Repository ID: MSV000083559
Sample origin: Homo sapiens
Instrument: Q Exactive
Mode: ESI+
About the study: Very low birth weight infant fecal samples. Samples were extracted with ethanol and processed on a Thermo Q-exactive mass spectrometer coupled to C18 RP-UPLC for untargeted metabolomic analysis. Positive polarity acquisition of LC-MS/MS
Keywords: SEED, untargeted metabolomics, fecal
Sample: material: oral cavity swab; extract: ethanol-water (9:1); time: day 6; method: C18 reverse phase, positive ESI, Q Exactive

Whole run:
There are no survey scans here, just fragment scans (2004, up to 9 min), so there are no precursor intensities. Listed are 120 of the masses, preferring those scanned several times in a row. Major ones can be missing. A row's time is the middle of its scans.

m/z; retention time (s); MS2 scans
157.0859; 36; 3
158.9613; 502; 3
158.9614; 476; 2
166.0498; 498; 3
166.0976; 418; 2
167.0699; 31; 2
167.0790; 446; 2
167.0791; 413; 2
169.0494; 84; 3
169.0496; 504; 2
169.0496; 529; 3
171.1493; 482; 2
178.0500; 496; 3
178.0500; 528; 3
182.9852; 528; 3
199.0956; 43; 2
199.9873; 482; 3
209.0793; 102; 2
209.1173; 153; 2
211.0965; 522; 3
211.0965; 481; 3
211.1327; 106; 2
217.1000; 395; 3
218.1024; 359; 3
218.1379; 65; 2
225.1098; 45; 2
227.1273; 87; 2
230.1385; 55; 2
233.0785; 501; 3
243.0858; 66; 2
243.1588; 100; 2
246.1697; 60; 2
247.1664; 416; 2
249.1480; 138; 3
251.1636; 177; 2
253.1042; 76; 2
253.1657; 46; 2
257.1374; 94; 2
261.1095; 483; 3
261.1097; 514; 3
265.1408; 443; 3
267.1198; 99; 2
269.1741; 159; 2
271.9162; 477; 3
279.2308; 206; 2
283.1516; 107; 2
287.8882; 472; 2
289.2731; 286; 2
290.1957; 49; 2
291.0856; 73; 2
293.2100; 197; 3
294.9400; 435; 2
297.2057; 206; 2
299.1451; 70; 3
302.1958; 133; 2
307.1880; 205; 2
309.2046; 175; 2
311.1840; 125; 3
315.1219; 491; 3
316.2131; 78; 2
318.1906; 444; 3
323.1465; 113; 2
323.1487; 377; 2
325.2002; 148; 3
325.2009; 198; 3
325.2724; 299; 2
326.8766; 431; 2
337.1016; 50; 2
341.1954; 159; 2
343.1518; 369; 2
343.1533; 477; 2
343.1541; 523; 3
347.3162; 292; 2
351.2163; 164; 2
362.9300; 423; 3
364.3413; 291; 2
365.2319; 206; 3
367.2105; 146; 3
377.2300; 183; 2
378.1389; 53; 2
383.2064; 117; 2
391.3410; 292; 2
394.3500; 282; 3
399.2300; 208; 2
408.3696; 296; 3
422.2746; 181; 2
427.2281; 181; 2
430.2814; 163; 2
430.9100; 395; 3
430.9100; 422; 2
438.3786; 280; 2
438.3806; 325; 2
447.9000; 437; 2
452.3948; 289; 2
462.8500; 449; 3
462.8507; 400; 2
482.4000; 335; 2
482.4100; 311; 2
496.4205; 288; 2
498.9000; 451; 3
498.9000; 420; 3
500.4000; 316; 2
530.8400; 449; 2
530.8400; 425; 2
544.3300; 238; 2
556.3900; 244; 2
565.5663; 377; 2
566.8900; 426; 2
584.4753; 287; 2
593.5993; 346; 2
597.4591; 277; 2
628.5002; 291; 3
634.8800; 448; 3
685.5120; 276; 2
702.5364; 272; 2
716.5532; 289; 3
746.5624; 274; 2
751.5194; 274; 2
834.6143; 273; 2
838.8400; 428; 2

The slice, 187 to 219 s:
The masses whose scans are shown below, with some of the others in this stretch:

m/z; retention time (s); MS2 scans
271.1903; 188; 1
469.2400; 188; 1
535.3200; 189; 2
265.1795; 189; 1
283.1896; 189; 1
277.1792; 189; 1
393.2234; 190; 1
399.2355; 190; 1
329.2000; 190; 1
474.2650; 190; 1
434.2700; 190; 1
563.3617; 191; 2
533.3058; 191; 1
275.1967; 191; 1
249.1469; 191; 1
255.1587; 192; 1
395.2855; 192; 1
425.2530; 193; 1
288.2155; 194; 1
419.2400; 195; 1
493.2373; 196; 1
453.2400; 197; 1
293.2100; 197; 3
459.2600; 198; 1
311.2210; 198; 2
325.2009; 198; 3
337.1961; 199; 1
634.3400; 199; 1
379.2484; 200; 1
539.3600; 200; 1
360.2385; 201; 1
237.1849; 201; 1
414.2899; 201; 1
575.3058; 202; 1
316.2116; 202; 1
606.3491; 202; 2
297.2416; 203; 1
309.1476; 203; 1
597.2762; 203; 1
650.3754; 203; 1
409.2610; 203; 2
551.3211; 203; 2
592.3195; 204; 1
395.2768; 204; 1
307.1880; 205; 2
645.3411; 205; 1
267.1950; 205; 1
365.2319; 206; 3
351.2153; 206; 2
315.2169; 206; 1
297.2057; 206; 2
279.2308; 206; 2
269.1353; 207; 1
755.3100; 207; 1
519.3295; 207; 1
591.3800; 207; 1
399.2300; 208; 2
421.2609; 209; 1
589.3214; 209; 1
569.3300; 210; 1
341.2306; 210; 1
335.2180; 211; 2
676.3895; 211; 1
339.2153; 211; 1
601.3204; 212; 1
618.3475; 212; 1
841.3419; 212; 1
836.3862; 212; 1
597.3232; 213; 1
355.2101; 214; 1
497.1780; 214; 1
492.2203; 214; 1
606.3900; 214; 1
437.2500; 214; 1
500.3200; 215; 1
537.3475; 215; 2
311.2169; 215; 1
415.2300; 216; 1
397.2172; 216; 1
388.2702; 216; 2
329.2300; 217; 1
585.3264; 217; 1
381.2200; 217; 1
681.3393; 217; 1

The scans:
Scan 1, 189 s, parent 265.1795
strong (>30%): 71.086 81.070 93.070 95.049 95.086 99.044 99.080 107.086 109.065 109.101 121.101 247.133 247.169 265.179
Composition C16H25O3+; not identified further. Estimated probability 1.00.
Fragment ions:
- 71.086 = C5H11+ (loss of C11H14O3)
- 81.070 = C6H9+ (loss of C10H16O3)
- 93.070 = C7H9+ (loss of C9H16O3)
- 95.049 = C6H7O+ (loss of C10H18O2)
- 95.086 = C7H11+ (loss of C9H14O3)
- 99.044 = C5H7O2+ (loss of C11H18O)
- 99.080 = C6H11O+ (loss of C10H14O2)
- 107.086 = C8H11+ (loss of C8H14O3)
- 109.065 = C7H9O+ (loss of C9H16O2)
- 109.101 = C8H13+ (loss of C8H12O3)
- 247.169 = C16H23O2+ (loss of H2O)
- 265.179 = C16H25O3+ (precursor)

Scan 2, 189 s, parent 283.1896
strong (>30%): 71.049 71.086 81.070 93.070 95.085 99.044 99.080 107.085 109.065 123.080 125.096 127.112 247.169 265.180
Composition C16H27O4+; not identified further. Estimated probability 0.99.
Fragment ions:
- 71.049 = C4H7O+
- 71.086 = C5H11+
- 81.070 = C6H9+
- 93.070 = C7H9+ (loss of C9H18O4)
- 95.085 = C7H11+ (loss of C9H16O4)
- 99.044 = C5H7O2+ (loss of C11H20O2)
- 99.080 = C6H11O+ (loss of C10H16O3)
- 107.085 = C8H11+ (loss of C8H16O4)
- 109.065 = C7H9O+ (loss of C9H18O3)
- 127.112 = C8H15O+ (loss of C8H12O3)
- 247.169 = C16H23O2+ (loss of 2 H2O)
- 265.180 = C16H25O3+ (loss of H2O)

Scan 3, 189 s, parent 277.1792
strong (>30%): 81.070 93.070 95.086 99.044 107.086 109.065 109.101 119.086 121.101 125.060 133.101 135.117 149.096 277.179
Composition C17H25O3+; not identified further. Estimated probability 0.99.
Fragment ions:
- 81.070 = C6H9+ (loss of C11H16O3)
- 93.070 = C7H9+ (loss of C10H16O3)
- 95.086 = C7H11+ (loss of C10H14O3)
- 99.044 = C5H7O2+ (loss of C12H18O)
- 107.086 = C8H11+ (loss of C9H14O3)
- 109.065 = C7H9O+ (loss of C10H16O2)
- 109.101 = C8H13+ (loss of C9H12O3)
- 119.086 = C9H11+ (loss of C8H14O3)
- 125.060 = C7H9O2+ (loss of C10H16O)
- 133.101 = C10H13+ (loss of C7H12O3)
- 135.117 = C10H15+ (loss of C7H10O3)
- 149.096 = C10H13O+ (loss of C7H12O2)
- 277.179 = C17H25O3+ (precursor)

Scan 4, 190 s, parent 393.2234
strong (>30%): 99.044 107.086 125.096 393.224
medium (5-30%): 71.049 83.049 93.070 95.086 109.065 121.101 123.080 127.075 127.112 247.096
Ion C20H34NaO6+, likely [M+Na]+ of C20H34O6; structure open. Estimated probability 0.76.
Fragment ions:
- 71.049 = C4H7O+
- 83.049 = C5H7O+
- 93.070 = C7H9+
- 95.086 = C7H11+
- 99.044 = C5H7O2+
- 107.086 = C8H11+
- 109.065 = C7H9O+
- 127.075 = C7H11O2+
- 127.112 = C8H15O+
- 393.224 = C20H34NaO6+ (precursor)

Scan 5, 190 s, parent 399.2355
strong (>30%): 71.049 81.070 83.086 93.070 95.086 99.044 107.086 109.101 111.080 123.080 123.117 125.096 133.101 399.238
Ion C21H35O7+, likely [M+H]+ of C21H34O7; structure open. Estimated probability 0.82.
Fragment ions:
- 71.049 = C4H7O+
- 81.070 = C6H9+
- 83.086 = C6H11+
- 93.070 = C7H9+
- 95.086 = C7H11+
- 99.044 = C5H7O2+
- 107.086 = C8H11+
- 109.101 = C8H13+
- 111.080 = C7H11O+
- 123.117 = C9H15+
- 133.101 = C10H13+
- 399.238 = C21H35O7+ (precursor)

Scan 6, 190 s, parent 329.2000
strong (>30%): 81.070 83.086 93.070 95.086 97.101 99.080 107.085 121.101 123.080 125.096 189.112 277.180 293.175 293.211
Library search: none. No confident formula. By mass alone: 107.085 C8H11+, 97.101 C7H13+, 95.086 C7H11+, 93.070 C7H9+, 83.086 C6H11+, 81.070 C6H9+.

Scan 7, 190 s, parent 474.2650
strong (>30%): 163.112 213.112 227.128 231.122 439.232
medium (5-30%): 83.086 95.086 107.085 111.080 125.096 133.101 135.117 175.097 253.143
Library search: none. No confident formula. By mass alone: 135.117 C10H15+, 133.101 C10H13+, 107.085 C8H11+, 95.086 C7H11+, 83.086 C6H11+.

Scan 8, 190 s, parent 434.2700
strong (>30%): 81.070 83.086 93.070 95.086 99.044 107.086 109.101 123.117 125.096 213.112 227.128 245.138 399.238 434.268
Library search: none. No confident formula. By mass alone: 123.117 C9H15+, 109.101 C8H13+, 107.086 C8H11+, 95.086 C7H11+, 93.070 C7H9+, 83.086 C6H11+, 81.070 C6H9+.

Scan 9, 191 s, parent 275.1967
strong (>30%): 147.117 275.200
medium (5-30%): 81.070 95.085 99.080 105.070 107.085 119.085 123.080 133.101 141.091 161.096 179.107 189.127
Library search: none. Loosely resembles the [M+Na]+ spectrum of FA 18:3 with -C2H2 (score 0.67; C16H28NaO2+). Tentative formulas, best first: C13H27N2O4+, score 0.37. By mass alone: 107.085 C8H11+, 95.085 C7H11+, 81.070 C6H9+.

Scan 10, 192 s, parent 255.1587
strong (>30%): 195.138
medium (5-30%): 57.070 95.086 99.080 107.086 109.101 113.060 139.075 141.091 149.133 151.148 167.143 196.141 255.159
Composition C14H23O4+; not identified further. Estimated probability 0.99.
Fragment ions:
- 57.070 = C4H9+ (loss of C10H14O4)
- 95.086 = C7H11+ (loss of C7H12O4)
- 99.080 = C6H11O+ (loss of C8H12O3)
- 107.086 = C8H11+ (loss of C6H12O4)
- 109.101 = C8H13+ (loss of C6H10O4)
- 113.060 = C6H9O2+ (loss of C8H14O2)
- 139.075 = C8H11O2+ (loss of C6H12O2)
- 141.091 = C8H13O2+ (loss of C6H10O2)
- 149.133 = C11H17+ (loss of C3H6O4)
- 151.148 = C11H19+ (loss of C3H4O4)
- 167.143 = C11H19O+ (loss of C3H4O3)
- 195.138 = C12H19O2+ (loss of C2H4O2)
- 255.159 = C14H23O4+ (precursor)

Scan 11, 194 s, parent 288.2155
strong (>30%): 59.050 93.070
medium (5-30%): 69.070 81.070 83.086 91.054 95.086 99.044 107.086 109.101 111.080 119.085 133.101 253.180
Ion C15H30NO4+, likely [M+NH4]+ of C15H26O4; structure open. Estimated probability 0.99.
Fragment ions:
- 59.050 = C3H7O+
- 69.070 = C5H9+
- 81.070 = C6H9+
- 83.086 = C6H11+
- 91.054 = C7H7+
- 93.070 = C7H9+
- 95.086 = C7H11+ (loss of C8H19NO4)
- 99.044 = C5H7O2+ (loss of C10H23NO2)
- 107.086 = C8H11+
- 109.101 = C8H13+ (loss of C7H17NO4)
- 111.080 = C7H11O+ (loss of C8H19NO3)
- 119.085 = C9H11+
- 133.101 = C10H13+
- 253.180 = C15H25O3+ (loss of H2O + NH3)

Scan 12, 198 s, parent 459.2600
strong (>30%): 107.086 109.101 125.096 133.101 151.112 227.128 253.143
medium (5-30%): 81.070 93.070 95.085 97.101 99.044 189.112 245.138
Composition C23H39O9+; not identified further. Estimated probability 0.96.
Fragment ions:
- 81.070 = C6H9+
- 93.070 = C7H9+
- 95.085 = C7H11+
- 97.101 = C7H13+
- 99.044 = C5H7O2+
- 107.086 = C8H11+
- 109.101 = C8H13+
- 133.101 = C10H13+
- 151.112 = C10H15O+
- 189.112 = C9H17O4+
- 227.128 = C12H19O4+
- 245.138 = C12H21O5+
- 253.143 = C14H21O4+

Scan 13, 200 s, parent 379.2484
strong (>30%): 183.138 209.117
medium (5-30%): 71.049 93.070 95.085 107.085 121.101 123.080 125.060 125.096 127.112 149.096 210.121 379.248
Composition C22H35O5+; not identified further. Estimated probability 1.00.
Fragment ions:
- 71.049 = C4H7O+
- 93.070 = C7H9+
- 95.085 = C7H11+
- 107.085 = C8H11+
- 125.060 = C7H9O2+
- 127.112 = C8H15O+
- 149.096 = C10H13O+
- 183.138 = C11H19O2+ (loss of C11H16O3)
- 209.117 = C12H17O3+ (loss of C10H18O2)
- 379.248 = C22H35O5+ (precursor)

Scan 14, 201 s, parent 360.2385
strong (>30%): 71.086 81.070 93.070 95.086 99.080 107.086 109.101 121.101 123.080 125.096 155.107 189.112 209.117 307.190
Ion C18H34NO6+, likely [M+NH4]+ of C18H30O6; structure open. Estimated probability 0.95.
Fragment ions:
- 71.086 = C5H11+
- 81.070 = C6H9+
- 93.070 = C7H9+
- 95.086 = C7H11+
- 99.080 = C6H11O+
- 107.086 = C8H11+
- 109.101 = C8H13+
- 155.107 = C9H15O2+
- 189.112 = C9H17O4+ (loss of C9H17NO2)
- 307.190 = C18H27O4+ (loss of 2 H2O + NH3)

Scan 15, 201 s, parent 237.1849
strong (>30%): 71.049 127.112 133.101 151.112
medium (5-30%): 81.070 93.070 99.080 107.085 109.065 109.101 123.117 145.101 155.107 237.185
Composition C15H25O2+; not identified further. Estimated probability 1.00.
Fragment ions:
- 71.049 = C4H7O+ (loss of C11H18O)
- 81.070 = C6H9+ (loss of C9H16O2)
- 93.070 = C7H9+ (loss of C8H16O2)
- 99.080 = C6H11O+ (loss of C9H14O)
- 107.085 = C8H11+ (loss of C7H14O2)
- 109.065 = C7H9O+ (loss of C8H16O)
- 109.101 = C8H13+ (loss of C7H12O2)
- 123.117 = C9H15+ (loss of C6H10O2)
- 127.112 = C8H15O+ (loss of C7H10O)
- 133.101 = C10H13+ (loss of C5H12O2)
- 151.112 = C10H15O+ (loss of C5H10O)
- 155.107 = C9H15O2+ (loss of C6H10)
- 237.185 = C15H25O2+ (precursor)

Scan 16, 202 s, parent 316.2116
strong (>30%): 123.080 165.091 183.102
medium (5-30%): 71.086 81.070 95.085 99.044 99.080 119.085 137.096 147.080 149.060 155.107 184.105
Ion C16H30NO5+, likely [M+NH4]+ of C16H26O5; structure open. Estimated probability 0.97.
Fragment ions:
- 71.086 = C5H11+
- 81.070 = C6H9+
- 95.085 = C7H11+
- 99.044 = C5H7O2+
- 99.080 = C6H11O+
- 119.085 = C9H11+
- 137.096 = C9H13O+ (loss of C7H17NO4)
- 147.080 = C10H11O+
- 149.060 = C9H9O2+
- 155.107 = C9H15O2+ (loss of C7H15NO3)
- 165.091 = C10H13O2+
- 183.102 = C10H15O3+ (loss of C6H15NO2)

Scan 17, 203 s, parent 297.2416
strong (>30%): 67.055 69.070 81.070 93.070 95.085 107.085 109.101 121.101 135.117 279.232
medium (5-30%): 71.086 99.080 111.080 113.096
Tentatively the lipid FA 18:1;O2 (C18H34O4, [M+H-H2O]+). Estimated probability 0.53.
Fragment ions:
- 67.055 = C5H7+
- 69.070 = C5H9+
- 71.086 = C5H11+
- 81.070 = C6H9+
- 93.070 = C7H9+
- 95.085 = C7H11+
- 99.080 = C6H11O+ (loss of C12H22O2)
- 107.085 = C8H11+ (loss of C10H22O3)
- 109.101 = C8H13+ (loss of C10H20O3)
- 111.080 = C7H11O+ (loss of C11H22O2)
- 113.096 = C7H13O+ (loss of C11H20O2)
- 135.117 = C10H15+ (loss of C8H18O3)
- 279.232 = C18H31O2+ (loss of H2O)

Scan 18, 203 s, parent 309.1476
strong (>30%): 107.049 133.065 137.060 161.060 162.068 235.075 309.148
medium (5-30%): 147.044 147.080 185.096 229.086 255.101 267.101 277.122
Composition C20H21O3+; not identified further. Estimated probability 0.98.
Fragment ions:
- 107.049 = C7H7O+
- 133.065 = C9H9O+ (loss of C11H12O2)
- 137.060 = C8H9O2+ (loss of C12H12O)
- 147.044 = C9H7O2+ (loss of C11H14O)
- 147.080 = C10H11O+ (loss of C10H10O2)
- 161.060 = C10H9O2+ (loss of C10H12O)
- 162.068 = C10H10O2+•
- 185.096 = C13H13O+ (loss of C7H8O2)
- 229.086 = C14H13O3+ (loss of C6H8)
- 235.075 = C16H11O2+ (loss of C4H10O)
- 255.101 = C16H15O3+ (loss of C4H6)
- 267.101 = C17H15O3+ (loss of C3H6)
- 277.122 = C19H17O2+ (loss of CH4O)
- 309.148 = C20H21O3+ (precursor)

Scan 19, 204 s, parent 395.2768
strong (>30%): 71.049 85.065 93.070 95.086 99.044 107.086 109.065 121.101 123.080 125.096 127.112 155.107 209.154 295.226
Composition C23H39O5+; not identified further. Estimated probability 0.98.
Fragment ions:
- 71.049 = C4H7O+
- 85.065 = C5H9O+
- 93.070 = C7H9+
- 95.086 = C7H11+
- 99.044 = C5H7O2+
- 107.086 = C8H11+
- 109.065 = C7H9O+
- 127.112 = C8H15O+
- 155.107 = C9H15O2+
- 209.154 = C13H21O2+ (loss of C10H18O3)
- 295.226 = C18H31O3+ (loss of C5H8O2)

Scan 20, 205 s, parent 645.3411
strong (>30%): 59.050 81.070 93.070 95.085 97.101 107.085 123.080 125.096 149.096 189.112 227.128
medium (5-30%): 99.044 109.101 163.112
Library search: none. Tentative formulas, best first: C39H49O8+, score 0.12. By mass alone: 109.101 C8H13+, 107.085 C8H11+, 97.101 C7H13+, 95.085 C7H11+, 93.070 C7H9+, 81.070 C6H9+, 59.050 C3H7O+.

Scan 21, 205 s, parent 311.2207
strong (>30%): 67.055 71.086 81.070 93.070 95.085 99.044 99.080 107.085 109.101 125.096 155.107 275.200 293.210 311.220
Composition C18H31O4+; not identified further. Estimated probability 1.00.
Fragment ions:
- 67.055 = C5H7+
- 71.086 = C5H11+
- 81.070 = C6H9+
- 93.070 = C7H9+
- 95.085 = C7H11+
- 99.044 = C5H7O2+
- 99.080 = C6H11O+
- 107.085 = C8H11+
- 109.101 = C8H13+
- 155.107 = C9H15O2+ (loss of C9H16O2)
- 275.200 = C18H27O2+ (loss of 2 H2O)
- 293.210 = C18H29O3+ (loss of H2O)
- 311.220 = C18H31O4+ (precursor)

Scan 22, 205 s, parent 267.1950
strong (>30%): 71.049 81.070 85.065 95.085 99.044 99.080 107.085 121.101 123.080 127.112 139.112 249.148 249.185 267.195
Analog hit: FA 18:3;O2 | [M+H-H2O]+ | delta -26.0157 | -C2H2. That gives C16H27O3+. The link is tentative.
Fragment ions:
- 71.049 = C4H7O+ (loss of C12H20O2)
- 81.070 = C6H9+ (loss of C10H18O3)
- 85.065 = C5H9O+ (loss of C11H18O2)
- 95.085 = C7H11+ (loss of C9H16O3)
- 99.080 = C6H11O+ (loss of C10H16O2)
- 107.085 = C8H11+ (loss of C8H16O3)
- 249.185 = C16H25O2+ (loss of H2O)
- 267.195 = C16H27O3+ (precursor)

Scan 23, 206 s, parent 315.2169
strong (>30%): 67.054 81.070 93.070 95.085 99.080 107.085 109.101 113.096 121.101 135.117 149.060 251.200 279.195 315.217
Ion C17H31O5+, likely [M+H]+ of C17H30O5; structure open. Estimated probability 0.82.
Fragment ions:
- 67.054 = C5H7+
- 81.070 = C6H9+
- 93.070 = C7H9+
- 95.085 = C7H11+
- 99.080 = C6H11O+
- 107.085 = C8H11+
- 109.101 = C8H13+
- 113.096 = C7H13O+
- 135.117 = C10H15+ (loss of C7H16O5)
- 149.060 = C9H9O2+
- 251.200 = C16H27O2+ (loss of CH2O2 + H2O)
- 279.195 = C17H27O3+ (loss of 2 H2O)
- 315.217 = C17H31O5+ (precursor)

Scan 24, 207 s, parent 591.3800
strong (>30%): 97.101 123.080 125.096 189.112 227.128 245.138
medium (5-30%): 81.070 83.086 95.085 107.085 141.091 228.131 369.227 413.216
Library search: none. No confident formula. By mass alone: 107.085 C8H11+, 97.101 C7H13+, 95.085 C7H11+, 83.086 C6H11+, 81.070 C6H9+.

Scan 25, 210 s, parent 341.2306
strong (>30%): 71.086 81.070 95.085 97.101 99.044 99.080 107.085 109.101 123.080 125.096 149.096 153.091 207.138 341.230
Composition C19H33O5+; not identified further. Estimated probability 0.98.
Fragment ions:
- 71.086 = C5H11+
- 81.070 = C6H9+
- 95.085 = C7H11+
- 97.101 = C7H13+
- 99.044 = C5H7O2+
- 99.080 = C6H11O+
- 107.085 = C8H11+
- 109.101 = C8H13+
- 149.096 = C10H13O+ (loss of C9H20O4)
- 153.091 = C9H13O2+ (loss of C10H20O3)
- 207.138 = C13H19O2+ (loss of C6H14O3)
- 341.230 = C19H33O5+ (precursor)

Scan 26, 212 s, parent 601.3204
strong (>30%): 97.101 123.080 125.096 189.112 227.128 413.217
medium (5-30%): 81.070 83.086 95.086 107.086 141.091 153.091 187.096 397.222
Ion C30H49O12+, likely [M+H]+ of C30H48O12; structure open. Estimated probability 0.92.
Fragment ions:
- 81.070 = C6H9+
- 83.086 = C6H11+
- 95.086 = C7H11+
- 97.101 = C7H13+
- 107.086 = C8H11+
- 141.091 = C8H13O2+
- 153.091 = C9H13O2+
- 187.096 = C9H15O4+
- 189.112 = C9H17O4+
- 227.128 = C12H19O4+
- 397.222 = C21H33O7+
- 413.217 = C21H33O8+ (loss of C9H16O4)

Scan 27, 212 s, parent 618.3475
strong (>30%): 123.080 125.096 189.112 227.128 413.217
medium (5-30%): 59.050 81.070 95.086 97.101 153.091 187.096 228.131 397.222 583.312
Elutes with scan 26, and together they fit one molecule, C30H48O12, as [M+H]+ there and [M+NH4]+ here. That would make the ion C30H52NO12+.
Fragment ions:
- 59.050 = C3H7O+
- 81.070 = C6H9+
- 95.086 = C7H11+
- 97.101 = C7H13+
- 153.091 = C9H13O2+
- 187.096 = C9H15O4+
- 189.112 = C9H17O4+
- 227.128 = C12H19O4+
- 397.222 = C21H33O7+
- 413.217 = C21H33O8+
- 583.312 = C30H47O11+ (loss of H2O + NH3)

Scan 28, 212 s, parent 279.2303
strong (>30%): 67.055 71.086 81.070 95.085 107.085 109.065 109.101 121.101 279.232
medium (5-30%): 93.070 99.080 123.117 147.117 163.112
Comes out with scan 17, and together they fit one molecule, C18H34O4, as [M+H-H2O]+ there and [M+H-2H2O]+ here. The ion is then C18H31O2+.
Fragment ions:
- 67.055 = C5H7+
- 71.086 = C5H11+
- 81.070 = C6H9+ (loss of C12H22O2)
- 93.070 = C7H9+ (loss of C11H22O2)
- 95.085 = C7H11+ (loss of C11H20O2)
- 99.080 = C6H11O+ (loss of C12H20O)
- 107.085 = C8H11+ (loss of C10H20O2)
- 109.065 = C7H9O+ (loss of C11H22O)
- 109.101 = C8H13+ (loss of C10H18O2)
- 123.117 = C9H15+ (loss of C9H16O2)
- 147.117 = C11H15+ (loss of C7H16O2)
- 163.112 = C11H15O+ (loss of C7H16O)
- 279.232 = C18H31O2+ (precursor)

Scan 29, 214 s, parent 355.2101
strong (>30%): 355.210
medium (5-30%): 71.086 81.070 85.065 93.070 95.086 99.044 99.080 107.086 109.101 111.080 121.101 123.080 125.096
Tentative composition C19H31O6+. Another ion of the same compound would help confirm this. Estimated probability 0.80.
Fragment ions:
- 71.086 = C5H11+
- 81.070 = C6H9+
- 85.065 = C5H9O+
- 93.070 = C7H9+
- 95.086 = C7H11+
- 99.044 = C5H7O2+
- 99.080 = C6H11O+
- 107.086 = C8H11+
- 109.101 = C8H13+
- 111.080 = C7H11O+
- 355.210 = C19H31O6+ (precursor)

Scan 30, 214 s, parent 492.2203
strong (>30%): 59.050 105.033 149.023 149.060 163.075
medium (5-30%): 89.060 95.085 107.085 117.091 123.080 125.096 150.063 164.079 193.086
Ion C25H34NO9+, likely [M+NH4]+ of C25H30O9; structure open. Estimated probability 0.95. Likely class: Benzene and substituted derivatives.
Fragment ions:
- 59.050 = C3H7O+
- 89.060 = C4H9O2+
- 95.085 = C7H11+
- 105.033 = C7H5O+
- 107.085 = C8H11+
- 117.091 = C6H13O2+
- 149.023 = C8H5O3+
- 149.060 = C9H9O2+
- 163.075 = C10H11O2+
- 193.086 = C11H13O3+

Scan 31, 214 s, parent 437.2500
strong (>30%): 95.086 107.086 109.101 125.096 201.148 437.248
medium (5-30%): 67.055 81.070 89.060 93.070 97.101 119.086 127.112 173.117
Tentative composition C22H38NaO7+. Another ion of the same compound would help confirm this. Estimated probability 0.71.
Fragment ions:
- 67.055 = C5H7+
- 81.070 = C6H9+
- 89.060 = C4H9O2+
- 93.070 = C7H9+
- 95.086 = C7H11+
- 97.101 = C7H13+
- 107.086 = C8H11+
- 109.101 = C8H13+
- 119.086 = C9H11+
- 127.112 = C8H15O+
- 173.117 = C9H17O3+
- 201.148 = C11H21O3+
- 437.248 = C22H38NaO7+ (precursor)

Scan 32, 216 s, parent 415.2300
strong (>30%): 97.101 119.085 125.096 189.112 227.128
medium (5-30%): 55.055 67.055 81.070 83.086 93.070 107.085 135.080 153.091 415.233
Composition C21H35O8+; not identified further. Estimated probability 0.94.
Fragment ions:
- 55.055 = C4H7+
- 67.055 = C5H7+
- 81.070 = C6H9+
- 83.086 = C6H11+
- 93.070 = C7H9+
- 97.101 = C7H13+
- 107.085 = C8H11+
- 119.085 = C9H11+
- 153.091 = C9H13O2+
- 189.112 = C9H17O4+
- 227.128 = C12H19O4+ (loss of C9H16O4)
- 415.233 = C21H35O8+ (precursor)

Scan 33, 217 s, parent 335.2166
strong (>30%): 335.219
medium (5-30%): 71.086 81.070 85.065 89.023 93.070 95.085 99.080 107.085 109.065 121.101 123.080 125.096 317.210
Ion C18H32NaO4+, likely [M+Na]+ of C18H32O4; structure open. Estimated probability 0.96.
Fragment ions:
- 71.086 = C5H11+
- 81.070 = C6H9+
- 85.065 = C5H9O+
- 89.023 = C3H5O3+
- 93.070 = C7H9+
- 95.085 = C7H11+
- 99.080 = C6H11O+
- 107.085 = C8H11+
- 109.065 = C7H9O+
- 317.210 = C18H30NaO3+ (loss of H2O)
- 335.219 = C18H32NaO4+ (precursor)

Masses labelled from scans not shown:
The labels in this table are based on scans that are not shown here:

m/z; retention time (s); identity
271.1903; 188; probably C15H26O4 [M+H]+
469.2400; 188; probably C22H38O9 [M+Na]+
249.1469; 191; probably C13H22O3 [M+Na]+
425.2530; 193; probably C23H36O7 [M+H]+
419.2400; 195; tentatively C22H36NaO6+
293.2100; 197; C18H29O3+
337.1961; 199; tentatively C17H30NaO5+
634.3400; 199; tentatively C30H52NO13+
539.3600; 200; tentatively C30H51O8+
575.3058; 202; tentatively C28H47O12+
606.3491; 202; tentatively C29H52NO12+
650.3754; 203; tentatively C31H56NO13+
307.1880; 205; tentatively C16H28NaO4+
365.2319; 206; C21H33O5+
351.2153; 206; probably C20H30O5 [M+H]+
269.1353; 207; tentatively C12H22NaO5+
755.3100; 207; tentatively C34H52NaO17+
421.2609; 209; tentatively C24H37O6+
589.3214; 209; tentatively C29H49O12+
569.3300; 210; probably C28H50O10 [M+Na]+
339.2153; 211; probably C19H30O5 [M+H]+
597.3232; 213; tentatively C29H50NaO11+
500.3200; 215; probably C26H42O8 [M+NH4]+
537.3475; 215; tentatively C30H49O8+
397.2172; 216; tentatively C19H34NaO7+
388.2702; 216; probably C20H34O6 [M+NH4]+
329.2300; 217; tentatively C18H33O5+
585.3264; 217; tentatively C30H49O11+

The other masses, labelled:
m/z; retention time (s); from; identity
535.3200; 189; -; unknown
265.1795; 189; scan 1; C16H25O3+
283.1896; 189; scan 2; C16H27O4+
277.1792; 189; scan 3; C17H25O3+
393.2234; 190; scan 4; probably C20H34O6 [M+Na]+
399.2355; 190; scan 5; probably C21H34O7 [M+H]+
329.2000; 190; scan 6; unknown
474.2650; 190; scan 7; unknown
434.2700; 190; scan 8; unknown
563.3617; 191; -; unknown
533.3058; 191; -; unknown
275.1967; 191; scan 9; unknown
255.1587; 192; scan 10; C14H23O4+
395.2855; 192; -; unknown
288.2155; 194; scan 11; probably C15H26O4 [M+NH4]+
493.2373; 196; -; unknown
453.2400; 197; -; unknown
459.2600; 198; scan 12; C23H39O9+
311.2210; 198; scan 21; C18H31O4+
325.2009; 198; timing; probably [M+H-H2O]+ of the molecule that gives 360.2385 (C18H30O6)
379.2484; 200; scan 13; C22H35O5+
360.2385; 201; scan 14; probably C18H30O6 [M+NH4]+
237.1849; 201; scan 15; C15H25O2+
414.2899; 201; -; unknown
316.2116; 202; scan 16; probably C16H26O5 [M+NH4]+
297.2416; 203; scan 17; tentatively FA 18:1;O2, C18H34O4 [M+H-H2O]+
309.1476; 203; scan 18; C20H21O3+
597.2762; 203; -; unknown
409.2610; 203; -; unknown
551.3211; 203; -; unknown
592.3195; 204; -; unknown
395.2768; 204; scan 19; C23H39O5+
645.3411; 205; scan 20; unknown
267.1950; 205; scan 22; C16H27O3+
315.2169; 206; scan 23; probably C17H30O5 [M+H]+
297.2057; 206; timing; probably [M+H-H2O]+ of the molecule that gives 315.2169 (C17H30O5)
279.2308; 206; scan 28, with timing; probably [M+H-2H2O]+ of the molecule that gives 297.2416 (tentatively FA 18:1;O2)
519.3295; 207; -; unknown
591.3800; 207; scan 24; unknown
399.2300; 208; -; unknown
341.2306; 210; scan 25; C19H33O5+
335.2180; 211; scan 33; probably C18H32O4 [M+Na]+
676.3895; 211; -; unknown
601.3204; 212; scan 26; probably C30H48O12 [M+H]+
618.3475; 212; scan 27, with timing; probably [M+NH4]+ of the molecule that gives 601.3204 (C30H48O12)
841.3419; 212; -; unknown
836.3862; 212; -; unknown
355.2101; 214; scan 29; tentatively C19H31O6+
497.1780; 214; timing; probably [M+Na]+ of the molecule that gives 492.2203 (C25H30O9)
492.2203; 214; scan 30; probably C25H30O9 [M+NH4]+
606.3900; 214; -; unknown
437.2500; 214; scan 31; tentatively C22H38NaO7+
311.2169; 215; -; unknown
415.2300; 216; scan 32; C21H35O8+
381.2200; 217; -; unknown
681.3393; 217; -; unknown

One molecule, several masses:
- At 201 s, 2 masses probably come from one molecule, C18H30O6: 360.2385 [M+NH4]+ and 325.2009 [M+H-H2O]+.
- At 203 s, 2 masses probably come from one molecule, tentatively FA 18:1;O2 (C18H34O4): 297.2416 [M+H-H2O]+ and 279.2308 [M+H-2H2O]+.
- At 206 s, 2 masses probably come from one molecule, C17H30O5: 315.2169 [M+H]+ and 297.2057 [M+H-H2O]+.
- At 212 s, 2 masses probably come from one molecule, C30H48O12: 601.3204 [M+H]+ and 618.3475 [M+NH4]+.
- At 214 s, 2 masses probably come from one molecule, C25H30O9: 492.2203 [M+NH4]+ and 497.1780 [M+Na]+.